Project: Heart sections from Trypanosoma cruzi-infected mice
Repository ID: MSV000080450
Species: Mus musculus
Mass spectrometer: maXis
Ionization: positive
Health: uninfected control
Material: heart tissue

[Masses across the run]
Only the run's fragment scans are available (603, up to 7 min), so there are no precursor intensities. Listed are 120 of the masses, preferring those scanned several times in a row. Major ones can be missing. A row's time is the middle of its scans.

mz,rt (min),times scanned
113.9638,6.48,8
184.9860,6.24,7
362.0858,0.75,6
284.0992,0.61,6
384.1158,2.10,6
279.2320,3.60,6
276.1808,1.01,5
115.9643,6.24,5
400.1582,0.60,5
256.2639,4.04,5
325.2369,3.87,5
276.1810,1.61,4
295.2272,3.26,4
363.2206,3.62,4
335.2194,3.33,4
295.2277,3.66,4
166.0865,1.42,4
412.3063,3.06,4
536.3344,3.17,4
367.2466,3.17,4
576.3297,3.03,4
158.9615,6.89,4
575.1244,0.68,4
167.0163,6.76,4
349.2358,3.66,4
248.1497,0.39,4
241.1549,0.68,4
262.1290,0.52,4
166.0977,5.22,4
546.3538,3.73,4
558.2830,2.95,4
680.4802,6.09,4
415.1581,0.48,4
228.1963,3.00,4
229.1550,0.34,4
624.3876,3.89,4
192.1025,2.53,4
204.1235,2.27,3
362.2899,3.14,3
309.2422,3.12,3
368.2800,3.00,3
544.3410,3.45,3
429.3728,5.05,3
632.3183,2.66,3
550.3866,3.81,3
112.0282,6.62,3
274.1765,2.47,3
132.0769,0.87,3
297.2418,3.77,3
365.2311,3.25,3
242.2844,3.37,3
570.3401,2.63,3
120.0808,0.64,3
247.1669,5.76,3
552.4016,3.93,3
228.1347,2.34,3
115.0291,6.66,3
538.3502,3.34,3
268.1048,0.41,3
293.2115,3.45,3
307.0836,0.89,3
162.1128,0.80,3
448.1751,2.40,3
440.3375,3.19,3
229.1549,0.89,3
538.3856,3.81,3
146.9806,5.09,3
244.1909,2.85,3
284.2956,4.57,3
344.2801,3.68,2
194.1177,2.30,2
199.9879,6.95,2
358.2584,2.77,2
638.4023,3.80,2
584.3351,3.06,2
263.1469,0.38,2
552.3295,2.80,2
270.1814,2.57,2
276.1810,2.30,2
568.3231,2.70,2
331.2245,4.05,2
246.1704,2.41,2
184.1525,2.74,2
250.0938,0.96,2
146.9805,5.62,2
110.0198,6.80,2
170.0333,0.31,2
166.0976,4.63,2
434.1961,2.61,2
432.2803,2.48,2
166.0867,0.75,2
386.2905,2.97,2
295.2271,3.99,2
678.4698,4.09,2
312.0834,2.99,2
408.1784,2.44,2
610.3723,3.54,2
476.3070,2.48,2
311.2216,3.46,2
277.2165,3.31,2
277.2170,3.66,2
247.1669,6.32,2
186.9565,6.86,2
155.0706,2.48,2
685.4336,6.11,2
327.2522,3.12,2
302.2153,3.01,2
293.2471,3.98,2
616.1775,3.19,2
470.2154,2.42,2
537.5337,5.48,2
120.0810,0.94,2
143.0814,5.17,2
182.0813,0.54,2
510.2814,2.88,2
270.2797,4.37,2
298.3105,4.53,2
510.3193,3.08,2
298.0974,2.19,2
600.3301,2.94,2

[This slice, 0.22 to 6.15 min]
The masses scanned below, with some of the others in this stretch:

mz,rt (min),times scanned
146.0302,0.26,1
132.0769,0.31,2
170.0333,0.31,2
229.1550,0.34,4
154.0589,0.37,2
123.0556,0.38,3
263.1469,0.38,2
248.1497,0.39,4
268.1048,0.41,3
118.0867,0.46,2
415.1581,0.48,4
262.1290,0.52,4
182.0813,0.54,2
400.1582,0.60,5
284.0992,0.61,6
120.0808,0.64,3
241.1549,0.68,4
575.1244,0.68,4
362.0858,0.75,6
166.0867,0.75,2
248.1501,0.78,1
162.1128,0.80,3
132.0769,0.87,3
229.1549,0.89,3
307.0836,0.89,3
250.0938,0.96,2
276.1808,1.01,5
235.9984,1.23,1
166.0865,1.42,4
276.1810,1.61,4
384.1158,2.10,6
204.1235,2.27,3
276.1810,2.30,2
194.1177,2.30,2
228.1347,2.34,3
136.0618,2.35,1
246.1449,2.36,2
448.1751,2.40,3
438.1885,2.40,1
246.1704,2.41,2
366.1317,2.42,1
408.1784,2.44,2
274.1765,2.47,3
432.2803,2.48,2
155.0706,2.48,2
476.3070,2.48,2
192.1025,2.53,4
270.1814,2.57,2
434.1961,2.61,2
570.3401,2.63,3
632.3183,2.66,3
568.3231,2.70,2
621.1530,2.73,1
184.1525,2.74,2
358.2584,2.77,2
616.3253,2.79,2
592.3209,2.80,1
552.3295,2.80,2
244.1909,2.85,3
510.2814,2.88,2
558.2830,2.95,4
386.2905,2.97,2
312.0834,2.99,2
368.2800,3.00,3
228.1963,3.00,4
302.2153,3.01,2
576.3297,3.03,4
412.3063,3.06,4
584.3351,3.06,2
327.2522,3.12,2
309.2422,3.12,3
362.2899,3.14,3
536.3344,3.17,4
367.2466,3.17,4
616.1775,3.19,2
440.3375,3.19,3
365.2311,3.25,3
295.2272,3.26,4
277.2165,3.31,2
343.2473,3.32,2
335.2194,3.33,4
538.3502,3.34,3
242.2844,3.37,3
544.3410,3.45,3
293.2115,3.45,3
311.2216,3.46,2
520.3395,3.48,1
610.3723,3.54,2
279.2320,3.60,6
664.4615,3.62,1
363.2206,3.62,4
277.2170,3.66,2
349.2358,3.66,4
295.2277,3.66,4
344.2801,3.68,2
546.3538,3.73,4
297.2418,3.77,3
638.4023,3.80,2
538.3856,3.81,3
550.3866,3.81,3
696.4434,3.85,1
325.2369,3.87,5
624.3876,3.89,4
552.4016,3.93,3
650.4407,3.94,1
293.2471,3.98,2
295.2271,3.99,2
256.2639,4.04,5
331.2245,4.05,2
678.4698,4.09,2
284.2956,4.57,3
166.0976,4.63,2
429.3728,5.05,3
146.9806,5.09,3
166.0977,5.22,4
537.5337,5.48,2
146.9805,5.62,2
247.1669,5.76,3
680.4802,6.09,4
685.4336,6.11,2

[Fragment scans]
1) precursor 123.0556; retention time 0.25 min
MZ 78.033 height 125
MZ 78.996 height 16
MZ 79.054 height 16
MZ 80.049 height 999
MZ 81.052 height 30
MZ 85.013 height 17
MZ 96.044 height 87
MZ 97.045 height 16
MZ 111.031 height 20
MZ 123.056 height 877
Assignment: Losses from the precursor: HNCO to 80.049. [M+H]+ of C6H6N2O, probably Nicotinamide, NC(=O)c1cccnc1. Class: Pyridines and derivatives.
Candidates for C6H6N2O [M+H]+, with the chance of each: Nicotinamide, NC(=O)c1cccnc1 (90%); other (10%)

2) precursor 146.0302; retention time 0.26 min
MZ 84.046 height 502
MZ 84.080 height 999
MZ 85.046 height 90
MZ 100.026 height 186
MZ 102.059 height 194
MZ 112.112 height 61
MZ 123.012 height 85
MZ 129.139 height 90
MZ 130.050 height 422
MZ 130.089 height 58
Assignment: Small ions: 84.046 C4H6NO+. No formula scored well. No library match.

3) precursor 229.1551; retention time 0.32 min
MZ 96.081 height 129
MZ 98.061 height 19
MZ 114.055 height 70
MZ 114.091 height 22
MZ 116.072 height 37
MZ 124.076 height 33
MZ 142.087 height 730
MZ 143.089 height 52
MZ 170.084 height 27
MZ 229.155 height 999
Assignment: [M]+ of C11H21N2O3; best candidate, uncertain: Tmap, CC(C(=O)N1CCCC1C(=O)[O-])[N+](C)(C)C.
Candidates, with the chance of each: Tmap, CC(C(=O)N1CCCC1C(=O)[O-])[N+](C)(C)C as [M]+ (69%); C[N+](C)(C)CCC(=O)N1CCCC1C(=O)O as [M]+ (in silico) (3%); other (28%)

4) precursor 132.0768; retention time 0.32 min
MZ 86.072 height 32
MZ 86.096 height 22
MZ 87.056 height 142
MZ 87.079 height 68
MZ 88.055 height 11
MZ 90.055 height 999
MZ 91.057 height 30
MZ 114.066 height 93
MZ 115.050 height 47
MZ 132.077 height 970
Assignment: Level 2: Creatine | C4H9N3O2 | [M+H]+ | CN(CC(=O)O)C(=N)N. (Carboxylic acids and derivatives)

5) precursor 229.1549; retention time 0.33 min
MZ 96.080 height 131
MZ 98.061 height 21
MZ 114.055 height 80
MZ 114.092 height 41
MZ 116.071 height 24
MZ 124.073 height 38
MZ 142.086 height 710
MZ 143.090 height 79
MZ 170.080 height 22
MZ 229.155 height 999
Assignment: [M]+ of C11H21N2O3; best candidate, uncertain: Tmap, CC(C(=O)N1CCCC1C(=O)[O-])[N+](C)(C)C.
Candidates, with the chance of each: Tmap, CC(C(=O)N1CCCC1C(=O)[O-])[N+](C)(C)C as [M]+ (69%); C[N+](C)(C)CCC(=O)N1CCCC1C(=O)O as [M]+ (in silico) (3%); other (28%)

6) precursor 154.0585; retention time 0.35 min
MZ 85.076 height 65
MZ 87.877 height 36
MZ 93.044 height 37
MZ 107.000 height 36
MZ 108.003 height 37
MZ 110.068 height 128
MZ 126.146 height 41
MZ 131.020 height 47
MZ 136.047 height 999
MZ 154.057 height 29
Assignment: Elutes with scan 4, and the two masses fit one molecule, C4H9N3O2, as [M+H]+ there and [M+Na]+ here. The ion is then C4H9N3NaO2+.

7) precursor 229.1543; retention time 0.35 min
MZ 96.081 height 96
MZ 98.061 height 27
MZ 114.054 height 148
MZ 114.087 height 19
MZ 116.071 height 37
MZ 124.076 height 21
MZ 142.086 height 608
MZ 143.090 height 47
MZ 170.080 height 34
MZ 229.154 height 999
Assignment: [M]+ of C11H21N2O3; best candidate, uncertain: Tmap, CC(C(=O)N1CCCC1C(=O)[O-])[N+](C)(C)C.
Candidates, with the chance of each: Tmap, CC(C(=O)N1CCCC1C(=O)[O-])[N+](C)(C)C as [M]+ (69%); C[N+](C)(C)CCC(=O)N1CCCC1C(=O)O as [M]+ (in silico) (3%); other (28%)

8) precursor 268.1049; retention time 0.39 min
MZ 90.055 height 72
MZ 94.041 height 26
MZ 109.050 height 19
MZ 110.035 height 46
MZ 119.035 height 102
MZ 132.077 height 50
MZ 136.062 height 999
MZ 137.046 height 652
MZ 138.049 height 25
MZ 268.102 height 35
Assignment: Losses from the precursor: C5H8O4 to 136.062. [M+H]+ of C10H13N5O4, probably Adenosine, Nc1ncnc2c1ncn2C1OC(CO)C(O)C1O. Class: Purine nucleosides.
Candidates for C10H13N5O4 [M+H]+, with the chance of each: Adenosine, Nc1ncnc2c1ncn2C1OC(CO)C(O)C1O (82%); other (18%)

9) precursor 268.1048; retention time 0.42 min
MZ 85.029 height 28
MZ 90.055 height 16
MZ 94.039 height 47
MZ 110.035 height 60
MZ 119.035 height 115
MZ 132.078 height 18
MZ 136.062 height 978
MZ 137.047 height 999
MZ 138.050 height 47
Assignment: Losses from the precursor: C5H8O4 to 136.062. [M+H]+ of C10H13N5O4, probably Adenosine, Nc1ncnc2c1ncn2C1OC(CO)C(O)C1O. Class: Purine nucleosides.
Candidates for C10H13N5O4 [M+H]+, with the chance of each: Adenosine, Nc1ncnc2c1ncn2C1OC(CO)C(O)C1O (81%); other (19%)

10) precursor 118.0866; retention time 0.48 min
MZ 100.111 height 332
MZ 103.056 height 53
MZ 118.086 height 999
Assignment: The ion is C5H12NO2+. This scan alone may not settle the call.

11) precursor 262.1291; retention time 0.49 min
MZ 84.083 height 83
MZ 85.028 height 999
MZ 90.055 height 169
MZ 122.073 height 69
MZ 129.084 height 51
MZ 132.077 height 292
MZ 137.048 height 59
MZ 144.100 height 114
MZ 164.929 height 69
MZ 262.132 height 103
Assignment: Tentatively the lipid CAR 4:1;O2 (C11H19NO6, [M+H]+).

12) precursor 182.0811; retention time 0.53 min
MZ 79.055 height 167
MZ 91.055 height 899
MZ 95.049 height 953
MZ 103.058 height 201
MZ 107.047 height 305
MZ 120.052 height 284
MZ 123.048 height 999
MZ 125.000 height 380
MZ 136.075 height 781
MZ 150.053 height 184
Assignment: Losses from the precursor: CH2O2 to 136.075. C9H12NO3+; most likely C9H11NO3 as [M+H]+. No structure assigned.

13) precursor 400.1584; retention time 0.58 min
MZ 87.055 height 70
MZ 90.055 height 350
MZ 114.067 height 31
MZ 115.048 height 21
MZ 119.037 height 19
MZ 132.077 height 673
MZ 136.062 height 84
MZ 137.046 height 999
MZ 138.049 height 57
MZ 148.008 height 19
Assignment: Small ions: 90.055 C3H8NO2+, 87.055 C3H7N2O+. No formula scored well. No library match.

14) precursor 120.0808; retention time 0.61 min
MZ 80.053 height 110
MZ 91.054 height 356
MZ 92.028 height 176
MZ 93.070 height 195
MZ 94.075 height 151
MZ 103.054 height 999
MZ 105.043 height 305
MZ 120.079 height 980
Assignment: Losses from the precursor: NH3 to 103.054, HCN to 93.070. No formula scored well. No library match.

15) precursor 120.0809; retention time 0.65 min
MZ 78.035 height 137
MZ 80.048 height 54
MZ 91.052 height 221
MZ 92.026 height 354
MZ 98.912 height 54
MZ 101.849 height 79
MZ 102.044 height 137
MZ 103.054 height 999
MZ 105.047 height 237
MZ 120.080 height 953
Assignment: Losses from the precursor: NH3 to 103.054, C3H6 to 78.035. The ion is C8H10N+. This scan alone may not settle the call.

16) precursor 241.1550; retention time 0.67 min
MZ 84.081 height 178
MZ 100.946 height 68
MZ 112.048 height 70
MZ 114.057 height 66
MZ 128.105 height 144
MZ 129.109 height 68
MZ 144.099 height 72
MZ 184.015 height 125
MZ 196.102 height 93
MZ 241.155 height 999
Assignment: Tentative composition C12H21N2O3+.

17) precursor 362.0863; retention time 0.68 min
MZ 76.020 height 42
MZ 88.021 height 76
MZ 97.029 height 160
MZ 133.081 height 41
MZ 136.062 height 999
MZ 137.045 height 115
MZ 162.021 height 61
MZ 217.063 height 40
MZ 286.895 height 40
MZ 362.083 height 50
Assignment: C11H17N5O7P+; most likely C11H16N5O7P as [M+H]+. No structure assigned.
Candidates for C11H16N5O7P [M+H]+, with the chance of each: COP(=O)(O)OCC1OC(n2cnc3c(N)ncnc32)C(O)C1O (21%); 2'-O-methyladenosine 5'-monophosphate, COC1C(O)C(COP(=O)(O)O)OC1n1cnc2c(N)ncnc21 (9%); Nc1ncnc2c1ncn2C1OC(COCP(=O)(O)O)C(O)C1O (6%); other (64%)

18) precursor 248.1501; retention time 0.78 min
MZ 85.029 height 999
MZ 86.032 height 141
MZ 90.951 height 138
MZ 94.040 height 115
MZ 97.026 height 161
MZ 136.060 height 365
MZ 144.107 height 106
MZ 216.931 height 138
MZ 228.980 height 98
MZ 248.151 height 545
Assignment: Tentatively the lipid CAR 4:0;O (C11H21NO5, [M+H]+).

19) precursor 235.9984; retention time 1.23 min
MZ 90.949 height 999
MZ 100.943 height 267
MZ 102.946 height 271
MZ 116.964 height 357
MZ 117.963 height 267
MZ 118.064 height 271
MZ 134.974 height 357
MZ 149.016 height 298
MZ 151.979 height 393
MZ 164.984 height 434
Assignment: No formula scored well. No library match.

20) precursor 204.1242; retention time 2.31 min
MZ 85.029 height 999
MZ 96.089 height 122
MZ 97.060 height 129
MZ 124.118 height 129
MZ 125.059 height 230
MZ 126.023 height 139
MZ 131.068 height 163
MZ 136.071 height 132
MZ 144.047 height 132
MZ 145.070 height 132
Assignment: Tentative composition C9H18NO4+. Much of the strong signal is not assigned to this ion.

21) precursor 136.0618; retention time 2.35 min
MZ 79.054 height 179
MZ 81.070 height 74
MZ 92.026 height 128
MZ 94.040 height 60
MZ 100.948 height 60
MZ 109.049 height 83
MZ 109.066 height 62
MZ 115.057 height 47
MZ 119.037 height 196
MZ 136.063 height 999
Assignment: The ion is C5H6N5+.

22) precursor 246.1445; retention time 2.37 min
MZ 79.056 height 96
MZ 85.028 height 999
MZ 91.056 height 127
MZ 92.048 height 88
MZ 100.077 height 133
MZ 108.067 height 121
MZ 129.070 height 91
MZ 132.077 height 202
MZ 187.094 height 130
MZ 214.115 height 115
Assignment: Small ions: 79.056 C6H7+. Ranked ion formulas (unconfirmed): C10H20N3O4+ 0.30. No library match.

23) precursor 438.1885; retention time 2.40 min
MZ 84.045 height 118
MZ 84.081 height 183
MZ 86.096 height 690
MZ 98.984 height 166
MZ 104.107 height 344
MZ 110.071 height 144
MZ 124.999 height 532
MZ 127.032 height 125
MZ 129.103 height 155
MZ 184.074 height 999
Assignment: Tentatively the lipid LPC 10:3;O2 (C18H32NO9P, [M+H]+).

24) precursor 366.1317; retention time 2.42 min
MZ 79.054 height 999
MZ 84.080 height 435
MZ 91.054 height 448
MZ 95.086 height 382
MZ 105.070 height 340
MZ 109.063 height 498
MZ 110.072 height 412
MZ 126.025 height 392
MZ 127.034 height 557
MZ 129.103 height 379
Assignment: Small ions: 105.070 C8H9+, 84.080 C5H10N+, 79.054 C6H7+. Ranked ion formulas (unconfirmed): C17H24N3O2S2+ 0.08. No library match.

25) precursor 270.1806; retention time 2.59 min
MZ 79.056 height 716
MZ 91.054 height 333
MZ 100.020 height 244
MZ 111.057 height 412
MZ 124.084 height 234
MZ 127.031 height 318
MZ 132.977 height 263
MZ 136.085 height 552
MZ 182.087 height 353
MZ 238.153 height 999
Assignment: Losses from the precursor: CH4O to 238.153. Tentative composition C13H24N3O3+. This scan alone may not settle the call.

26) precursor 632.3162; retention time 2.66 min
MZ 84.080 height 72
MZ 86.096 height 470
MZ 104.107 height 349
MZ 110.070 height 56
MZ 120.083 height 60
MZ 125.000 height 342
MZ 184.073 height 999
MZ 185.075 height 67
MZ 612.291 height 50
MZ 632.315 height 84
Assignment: Small ions: 104.107 C5H14NO+, 86.096 C5H12N+, 84.080 C5H10N+. No formula scored well. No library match.

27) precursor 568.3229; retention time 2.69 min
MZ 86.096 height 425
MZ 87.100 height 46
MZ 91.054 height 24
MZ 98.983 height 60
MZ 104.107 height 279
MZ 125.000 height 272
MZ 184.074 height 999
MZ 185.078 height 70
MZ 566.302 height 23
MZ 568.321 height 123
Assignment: Tentatively the lipid PC 18:1;O2 (C26H50NO10P, [M+H]+).

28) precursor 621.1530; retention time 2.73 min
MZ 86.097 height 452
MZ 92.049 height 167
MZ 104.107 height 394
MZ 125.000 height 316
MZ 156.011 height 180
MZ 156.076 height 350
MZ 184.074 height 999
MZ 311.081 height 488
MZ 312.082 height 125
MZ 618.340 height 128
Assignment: Small ions: 104.107 C5H14NO+, 86.097 C5H12N+. No formula scored well. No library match.

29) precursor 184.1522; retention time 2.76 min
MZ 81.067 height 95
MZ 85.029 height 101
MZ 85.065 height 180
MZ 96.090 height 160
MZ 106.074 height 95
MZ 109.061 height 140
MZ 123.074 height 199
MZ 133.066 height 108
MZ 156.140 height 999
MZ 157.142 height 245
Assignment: Reads as inorganic or metal-containing ion. This scan alone may not settle the call.

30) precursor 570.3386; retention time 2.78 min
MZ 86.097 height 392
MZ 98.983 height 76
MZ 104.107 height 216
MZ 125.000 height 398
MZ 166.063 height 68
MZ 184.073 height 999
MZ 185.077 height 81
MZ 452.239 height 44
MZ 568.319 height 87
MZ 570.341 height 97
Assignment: Small ions: 104.107 C5H14NO+, 86.097 C5H12N+. Ranked ion formulas (unconfirmed): C31H49NNaO7+ 0.19. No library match.

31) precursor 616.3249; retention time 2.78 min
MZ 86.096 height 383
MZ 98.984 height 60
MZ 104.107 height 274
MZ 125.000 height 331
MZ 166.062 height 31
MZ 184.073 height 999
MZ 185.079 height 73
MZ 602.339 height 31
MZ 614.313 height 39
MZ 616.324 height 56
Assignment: Tentatively the lipid LPC 22:6;O3 (C30H50NO10P, [M+H]+).

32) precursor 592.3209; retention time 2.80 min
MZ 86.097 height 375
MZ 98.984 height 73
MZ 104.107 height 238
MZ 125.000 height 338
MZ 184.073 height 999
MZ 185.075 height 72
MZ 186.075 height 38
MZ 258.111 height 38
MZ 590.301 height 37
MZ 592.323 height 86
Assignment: Tentatively 2-(prostaglandin H2)-glycero-3-phosphocholine, CCCCCC(O)C=CC1C2CC(OO2)C1CC=CCCCC(=O)OC(CO)COP(=O)([O-])OCC[N+](C)(C)C or a related isomer (C28H50NO10P, [M+H]+). Class: Fatty Acyls.
Candidates for C28H50NO10P [M+H]+, with the chance of each: 2-(prostaglandin H2)-glycero-3-phosphocholine, CCCCCC(O)C=CC1C2CC(OO2)C1CC=CCCCC(=O)OC(CO)COP(=O)([O-])OCC[N+](C)(C)C (16%); 2-(prostaglandin E2)-glycero-3-phosphocholine, CCCCCC(O)C=CC1C(O)CC(=O)C1CC=CCCCC(=O)OC(CO)COP(=O)([O-])OCC[N+](C)(C)C (12%); other (72%)

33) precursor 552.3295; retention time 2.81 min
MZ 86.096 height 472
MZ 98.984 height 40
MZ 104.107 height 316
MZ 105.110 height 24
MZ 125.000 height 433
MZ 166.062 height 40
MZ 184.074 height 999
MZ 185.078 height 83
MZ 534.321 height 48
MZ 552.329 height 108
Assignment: Tentatively the lipid PC 18:1;O (C26H50NO9P, [M+H]+).

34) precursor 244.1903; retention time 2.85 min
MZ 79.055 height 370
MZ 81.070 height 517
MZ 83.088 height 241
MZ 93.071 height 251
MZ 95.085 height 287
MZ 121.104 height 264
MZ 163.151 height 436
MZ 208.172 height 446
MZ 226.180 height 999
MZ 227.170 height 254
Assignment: Losses from the precursor: H2O to 226.180. C13H26NO3+; most likely C13H25NO3 as [M+H]+. No structure assigned.

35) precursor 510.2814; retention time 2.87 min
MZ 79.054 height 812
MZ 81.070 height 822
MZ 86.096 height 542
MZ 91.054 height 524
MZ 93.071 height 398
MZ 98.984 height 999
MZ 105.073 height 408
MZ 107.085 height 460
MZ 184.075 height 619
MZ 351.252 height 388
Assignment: Small ions: 93.071 C7H9+, 86.096 C5H12N+, 81.070 C6H9+. Ranked ion formulas (unconfirmed): C28H41NNaO6+ 0.23. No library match.

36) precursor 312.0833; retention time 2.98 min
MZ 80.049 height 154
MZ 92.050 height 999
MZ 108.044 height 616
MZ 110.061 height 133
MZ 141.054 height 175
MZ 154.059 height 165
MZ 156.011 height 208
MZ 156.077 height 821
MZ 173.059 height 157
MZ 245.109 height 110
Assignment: [M+H]+ of C12H14N4O4S; best candidate, uncertain: Sulfadimethoxine, COc1cc(NS(=O)(=O)c2ccc(N)cc2)nc(OC)n1. The selected precursor is its M+1 isotope peak.

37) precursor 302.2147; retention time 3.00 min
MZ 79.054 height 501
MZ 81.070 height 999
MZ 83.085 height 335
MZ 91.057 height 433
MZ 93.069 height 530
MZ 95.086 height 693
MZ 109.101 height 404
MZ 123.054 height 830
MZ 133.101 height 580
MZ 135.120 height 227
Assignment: Small ions: 95.086 C7H11+, 83.085 C6H11+, 81.070 C6H9+. No formula scored well. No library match.

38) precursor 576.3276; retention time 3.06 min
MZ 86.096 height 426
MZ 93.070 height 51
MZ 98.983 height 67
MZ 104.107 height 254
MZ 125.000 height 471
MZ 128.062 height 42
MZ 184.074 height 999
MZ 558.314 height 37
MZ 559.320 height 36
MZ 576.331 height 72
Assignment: C28H51NO9P+; most likely C28H50NO9P as [M+H]+. No structure assigned. Class: Glycerophospholipids.

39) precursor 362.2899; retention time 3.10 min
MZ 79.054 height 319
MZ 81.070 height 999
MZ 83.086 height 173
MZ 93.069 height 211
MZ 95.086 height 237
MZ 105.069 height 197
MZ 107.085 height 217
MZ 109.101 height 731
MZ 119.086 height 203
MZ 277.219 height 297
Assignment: Likely the lipid FA 18:1;O3 methyl ester (C19H36O5, [M+NH4]+).

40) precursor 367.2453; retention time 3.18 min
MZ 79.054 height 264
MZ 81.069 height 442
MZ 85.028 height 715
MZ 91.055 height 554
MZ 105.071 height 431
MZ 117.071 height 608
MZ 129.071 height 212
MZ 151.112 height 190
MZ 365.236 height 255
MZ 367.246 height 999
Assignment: Comes out with scan 39, and together they fit one molecule, C19H36O5, as [M+NH4]+ there and [M+Na]+ here. From this scan alone: Small ions: 91.055 C7H7+. Ranked ion formulas (unconfirmed): C21H35O5+ 0.15. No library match.

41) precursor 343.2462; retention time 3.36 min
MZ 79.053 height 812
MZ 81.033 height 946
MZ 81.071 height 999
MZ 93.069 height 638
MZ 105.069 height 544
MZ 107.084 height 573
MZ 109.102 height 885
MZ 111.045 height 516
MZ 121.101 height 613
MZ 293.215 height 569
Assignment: C19H35O5+; most likely C19H34O5 as [M+H]+. No structure assigned.

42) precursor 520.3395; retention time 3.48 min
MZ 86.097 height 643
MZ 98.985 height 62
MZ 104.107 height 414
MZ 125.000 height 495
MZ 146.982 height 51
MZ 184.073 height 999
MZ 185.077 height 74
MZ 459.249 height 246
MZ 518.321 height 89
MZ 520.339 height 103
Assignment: C26H51NO7P+; most likely C26H51NO7P as [M]+. No structure assigned. Class: Glycerophospholipids. This scan alone may not settle the call.

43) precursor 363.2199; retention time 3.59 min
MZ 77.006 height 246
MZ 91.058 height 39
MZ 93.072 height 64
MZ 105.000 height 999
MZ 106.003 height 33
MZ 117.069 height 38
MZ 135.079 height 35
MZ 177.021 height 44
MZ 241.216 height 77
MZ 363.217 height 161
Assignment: C18H35O5S+; most likely C18H34O5S as [M+H]+. No structure assigned. Class: Carboxylic acids and derivatives.

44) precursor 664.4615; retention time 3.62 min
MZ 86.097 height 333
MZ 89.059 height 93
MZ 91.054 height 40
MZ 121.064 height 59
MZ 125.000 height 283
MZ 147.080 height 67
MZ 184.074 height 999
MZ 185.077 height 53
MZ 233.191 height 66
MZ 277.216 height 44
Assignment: Small ions: 89.059 C4H9O2+, 86.097 C5H12N+. No formula scored well. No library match.

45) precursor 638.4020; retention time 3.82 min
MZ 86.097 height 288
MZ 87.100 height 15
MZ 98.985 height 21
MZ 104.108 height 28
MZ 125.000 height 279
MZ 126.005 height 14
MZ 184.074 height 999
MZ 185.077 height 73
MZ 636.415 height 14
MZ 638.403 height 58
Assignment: Tentatively the lipid PC 23:1;O2 (C31H60NO10P, [M+H]+).

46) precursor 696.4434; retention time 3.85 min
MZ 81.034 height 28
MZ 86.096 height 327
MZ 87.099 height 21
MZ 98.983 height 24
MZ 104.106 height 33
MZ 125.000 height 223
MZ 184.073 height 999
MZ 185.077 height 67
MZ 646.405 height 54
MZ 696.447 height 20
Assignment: Small ions: 86.096 C5H12N+. Ranked ion formulas (unconfirmed): C39H63NNaO8+ 0.10. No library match.

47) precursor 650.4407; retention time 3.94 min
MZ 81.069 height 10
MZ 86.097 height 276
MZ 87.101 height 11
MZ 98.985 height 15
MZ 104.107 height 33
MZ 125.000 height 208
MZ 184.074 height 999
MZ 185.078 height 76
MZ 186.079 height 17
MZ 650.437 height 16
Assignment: Likely the lipid PC 25:1;O (C33H65NO9P, [M]+).

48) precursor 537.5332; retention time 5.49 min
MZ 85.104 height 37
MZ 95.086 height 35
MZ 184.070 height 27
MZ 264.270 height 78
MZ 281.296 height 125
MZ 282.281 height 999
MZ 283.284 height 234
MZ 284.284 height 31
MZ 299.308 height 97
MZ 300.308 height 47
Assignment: Tentatively N-[2-(hexadecanoylamino)ethyl]hexadecanamide, CCCCCCCCCCCCCCCC(=O)NCCNC(=O)CCCCCCCCCCCCCCC or a related isomer (C34H68N2O2, [M+H]+). Class: Fatty Acyls.

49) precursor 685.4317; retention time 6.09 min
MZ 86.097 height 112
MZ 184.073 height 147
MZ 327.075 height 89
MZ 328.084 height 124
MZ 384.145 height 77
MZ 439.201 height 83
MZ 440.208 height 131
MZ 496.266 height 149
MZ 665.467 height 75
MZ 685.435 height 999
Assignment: Small ions: 86.097 C5H12N+. No formula scored well. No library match.

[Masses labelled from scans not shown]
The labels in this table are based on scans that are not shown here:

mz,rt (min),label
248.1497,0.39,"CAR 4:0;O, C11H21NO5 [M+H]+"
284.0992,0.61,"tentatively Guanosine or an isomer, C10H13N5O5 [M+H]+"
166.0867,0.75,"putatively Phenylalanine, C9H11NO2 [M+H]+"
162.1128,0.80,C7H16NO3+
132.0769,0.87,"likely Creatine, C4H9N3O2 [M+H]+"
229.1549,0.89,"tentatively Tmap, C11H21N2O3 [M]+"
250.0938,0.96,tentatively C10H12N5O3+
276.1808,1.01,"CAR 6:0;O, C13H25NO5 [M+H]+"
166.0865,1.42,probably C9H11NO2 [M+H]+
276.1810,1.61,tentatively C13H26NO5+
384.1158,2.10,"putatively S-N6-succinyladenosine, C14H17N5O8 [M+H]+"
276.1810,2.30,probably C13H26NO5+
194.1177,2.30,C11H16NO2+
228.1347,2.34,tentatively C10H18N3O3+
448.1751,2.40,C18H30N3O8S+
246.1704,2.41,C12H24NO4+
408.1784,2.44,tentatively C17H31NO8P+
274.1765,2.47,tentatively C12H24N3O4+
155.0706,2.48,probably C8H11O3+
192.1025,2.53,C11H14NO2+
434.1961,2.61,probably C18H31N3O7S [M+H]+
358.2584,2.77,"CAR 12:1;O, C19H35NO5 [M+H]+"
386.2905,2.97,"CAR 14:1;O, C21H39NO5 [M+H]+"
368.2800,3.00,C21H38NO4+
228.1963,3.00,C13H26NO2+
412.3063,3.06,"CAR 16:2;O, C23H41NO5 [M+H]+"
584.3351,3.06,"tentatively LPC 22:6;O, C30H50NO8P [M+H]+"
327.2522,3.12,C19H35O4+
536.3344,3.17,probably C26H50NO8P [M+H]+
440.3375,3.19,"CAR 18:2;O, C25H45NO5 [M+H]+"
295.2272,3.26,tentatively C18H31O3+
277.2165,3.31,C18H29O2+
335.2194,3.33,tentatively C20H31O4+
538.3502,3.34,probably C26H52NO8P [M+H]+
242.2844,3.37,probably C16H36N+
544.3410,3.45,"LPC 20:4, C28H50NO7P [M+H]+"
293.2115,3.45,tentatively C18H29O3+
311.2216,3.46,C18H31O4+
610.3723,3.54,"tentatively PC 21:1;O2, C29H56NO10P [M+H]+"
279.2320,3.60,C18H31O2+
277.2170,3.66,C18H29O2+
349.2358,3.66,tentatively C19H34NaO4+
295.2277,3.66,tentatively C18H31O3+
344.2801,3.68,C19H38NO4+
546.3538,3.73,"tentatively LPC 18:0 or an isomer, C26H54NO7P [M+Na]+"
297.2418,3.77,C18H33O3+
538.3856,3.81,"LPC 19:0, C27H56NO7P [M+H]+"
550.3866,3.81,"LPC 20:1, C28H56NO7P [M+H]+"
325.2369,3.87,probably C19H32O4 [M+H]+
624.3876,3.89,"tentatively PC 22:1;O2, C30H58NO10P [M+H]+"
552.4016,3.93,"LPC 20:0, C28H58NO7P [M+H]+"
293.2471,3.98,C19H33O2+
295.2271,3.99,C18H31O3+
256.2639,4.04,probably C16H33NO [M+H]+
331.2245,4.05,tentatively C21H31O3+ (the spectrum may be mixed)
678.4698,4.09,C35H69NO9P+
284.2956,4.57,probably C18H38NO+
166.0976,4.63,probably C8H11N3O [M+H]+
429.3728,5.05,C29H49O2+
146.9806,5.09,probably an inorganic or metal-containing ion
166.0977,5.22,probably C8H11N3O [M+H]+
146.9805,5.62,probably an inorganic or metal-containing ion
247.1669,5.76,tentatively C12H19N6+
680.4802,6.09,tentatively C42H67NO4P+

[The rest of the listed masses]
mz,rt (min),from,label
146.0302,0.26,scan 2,unknown
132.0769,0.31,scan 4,"putatively Creatine, C4H9N3O2 [M+H]+"
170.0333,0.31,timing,probably [M+K]+ of the molecule that gives 132.0769 (putatively Creatine)
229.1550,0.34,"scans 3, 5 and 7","tentatively Tmap, C11H21N2O3 [M]+"
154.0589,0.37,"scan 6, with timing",probably [M+Na]+ of the molecule that gives 132.0769 (putatively Creatine)
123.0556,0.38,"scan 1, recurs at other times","likely Nicotinamide, C6H6N2O [M+H]+ (perhaps background, or a peak's tail)"
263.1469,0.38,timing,probably [2M+H]+ of the molecule that gives 132.0769 (putatively Creatine)
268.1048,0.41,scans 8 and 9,"likely Adenosine, C10H13N5O4 [M+H]+"
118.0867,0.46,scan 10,probably C5H12NO2+
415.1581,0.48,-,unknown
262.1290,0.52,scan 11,"tentatively CAR 4:1;O2, C11H19NO6 [M+H]+"
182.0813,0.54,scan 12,probably C9H11NO3 [M+H]+
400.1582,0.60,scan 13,unknown
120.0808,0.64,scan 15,probably C8H10N+
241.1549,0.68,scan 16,tentatively C12H21N2O3+
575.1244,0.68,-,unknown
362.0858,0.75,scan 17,probably C11H16N5O7P [M+H]+
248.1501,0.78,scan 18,"tentatively CAR 4:0;O, C11H21NO5 [M+H]+"
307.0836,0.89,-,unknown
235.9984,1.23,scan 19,unknown
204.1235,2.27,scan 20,tentatively C9H18NO4+ (the spectrum may be mixed)
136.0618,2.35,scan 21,probably C5H6N5+
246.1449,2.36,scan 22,unknown
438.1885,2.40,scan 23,"tentatively LPC 10:3;O2, C18H32NO9P [M+H]+"
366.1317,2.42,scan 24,unknown
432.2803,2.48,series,"probably a PEG-type polymer or detergent, in a series 44.026 Da apart in neutral mass"
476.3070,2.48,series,"probably a PEG-type polymer or detergent, in a series 44.026 Da apart in neutral mass"
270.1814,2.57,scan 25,tentatively C13H24N3O3+
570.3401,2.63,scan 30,unknown
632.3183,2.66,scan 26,unknown
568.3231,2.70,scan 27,"tentatively PC 18:1;O2, C26H50NO10P [M+H]+"
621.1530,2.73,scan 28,unknown
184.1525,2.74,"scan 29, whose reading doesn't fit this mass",unknown
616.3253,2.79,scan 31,"tentatively LPC 22:6;O3, C30H50NO10P [M+H]+"
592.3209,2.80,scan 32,"tentatively 2-(prostaglandin H2)-glycero-3-phosphocholine or an isomer, C28H50NO10P [M+H]+"
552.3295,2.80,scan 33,"tentatively PC 18:1;O, C26H50NO9P [M+H]+"
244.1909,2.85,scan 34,probably C13H25NO3 [M+H]+
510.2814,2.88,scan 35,unknown
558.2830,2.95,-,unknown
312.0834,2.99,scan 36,perhaps an isotope peak of C12H15N4O4S+
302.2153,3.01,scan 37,unknown
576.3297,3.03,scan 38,probably C28H50NO9P [M+H]+
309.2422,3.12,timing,probably [M+H-2H2O]+ of the molecule that gives 362.2899 (likely FA 18:1;O3 methyl ester)
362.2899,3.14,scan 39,"likely FA 18:1;O3 methyl ester, C19H36O5 [M+NH4]+"
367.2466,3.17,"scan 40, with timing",probably [M+Na]+ of the molecule that gives 362.2899 (likely FA 18:1;O3 methyl ester)
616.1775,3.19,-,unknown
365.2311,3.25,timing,probably [M+Na]+ of the molecule that gives 343.2473 (C19H34O5)
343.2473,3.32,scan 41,probably C19H34O5 [M+H]+
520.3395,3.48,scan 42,probably C26H51NO7P [M]+
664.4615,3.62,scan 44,unknown
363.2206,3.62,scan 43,probably C18H34O5S [M+H]+
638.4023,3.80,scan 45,"tentatively PC 23:1;O2, C31H60NO10P [M+H]+"
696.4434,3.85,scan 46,unknown
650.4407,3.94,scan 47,"likely PC 25:1;O, C33H65NO9P [M]+"
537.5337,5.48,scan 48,"tentatively N-[2-(hexadecanoylamino)ethyl]hexadecanamide or an isomer, C34H68N2O2 [M+H]+, usually a lab contaminant"
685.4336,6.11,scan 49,unknown

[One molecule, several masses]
- At 0.31 min, 4 masses probably come from one molecule, putatively Creatine (C4H9N3O2): 132.0769 [M+H]+, 154.0589 [M+Na]+, 170.0333 [M+K]+ and 263.1469 [2M+H]+.
- At 3.14 min, 3 masses probably come from one molecule, likely FA 18:1;O3 methyl ester (C19H36O5): 362.2899 [M+NH4]+, 367.2466 [M+Na]+ and 309.2422 [M+H-2H2O]+.
- At 3.32 min, 2 masses probably come from one molecule, C19H34O5: 343.2473 [M+H]+ and 365.2311 [M+Na]+.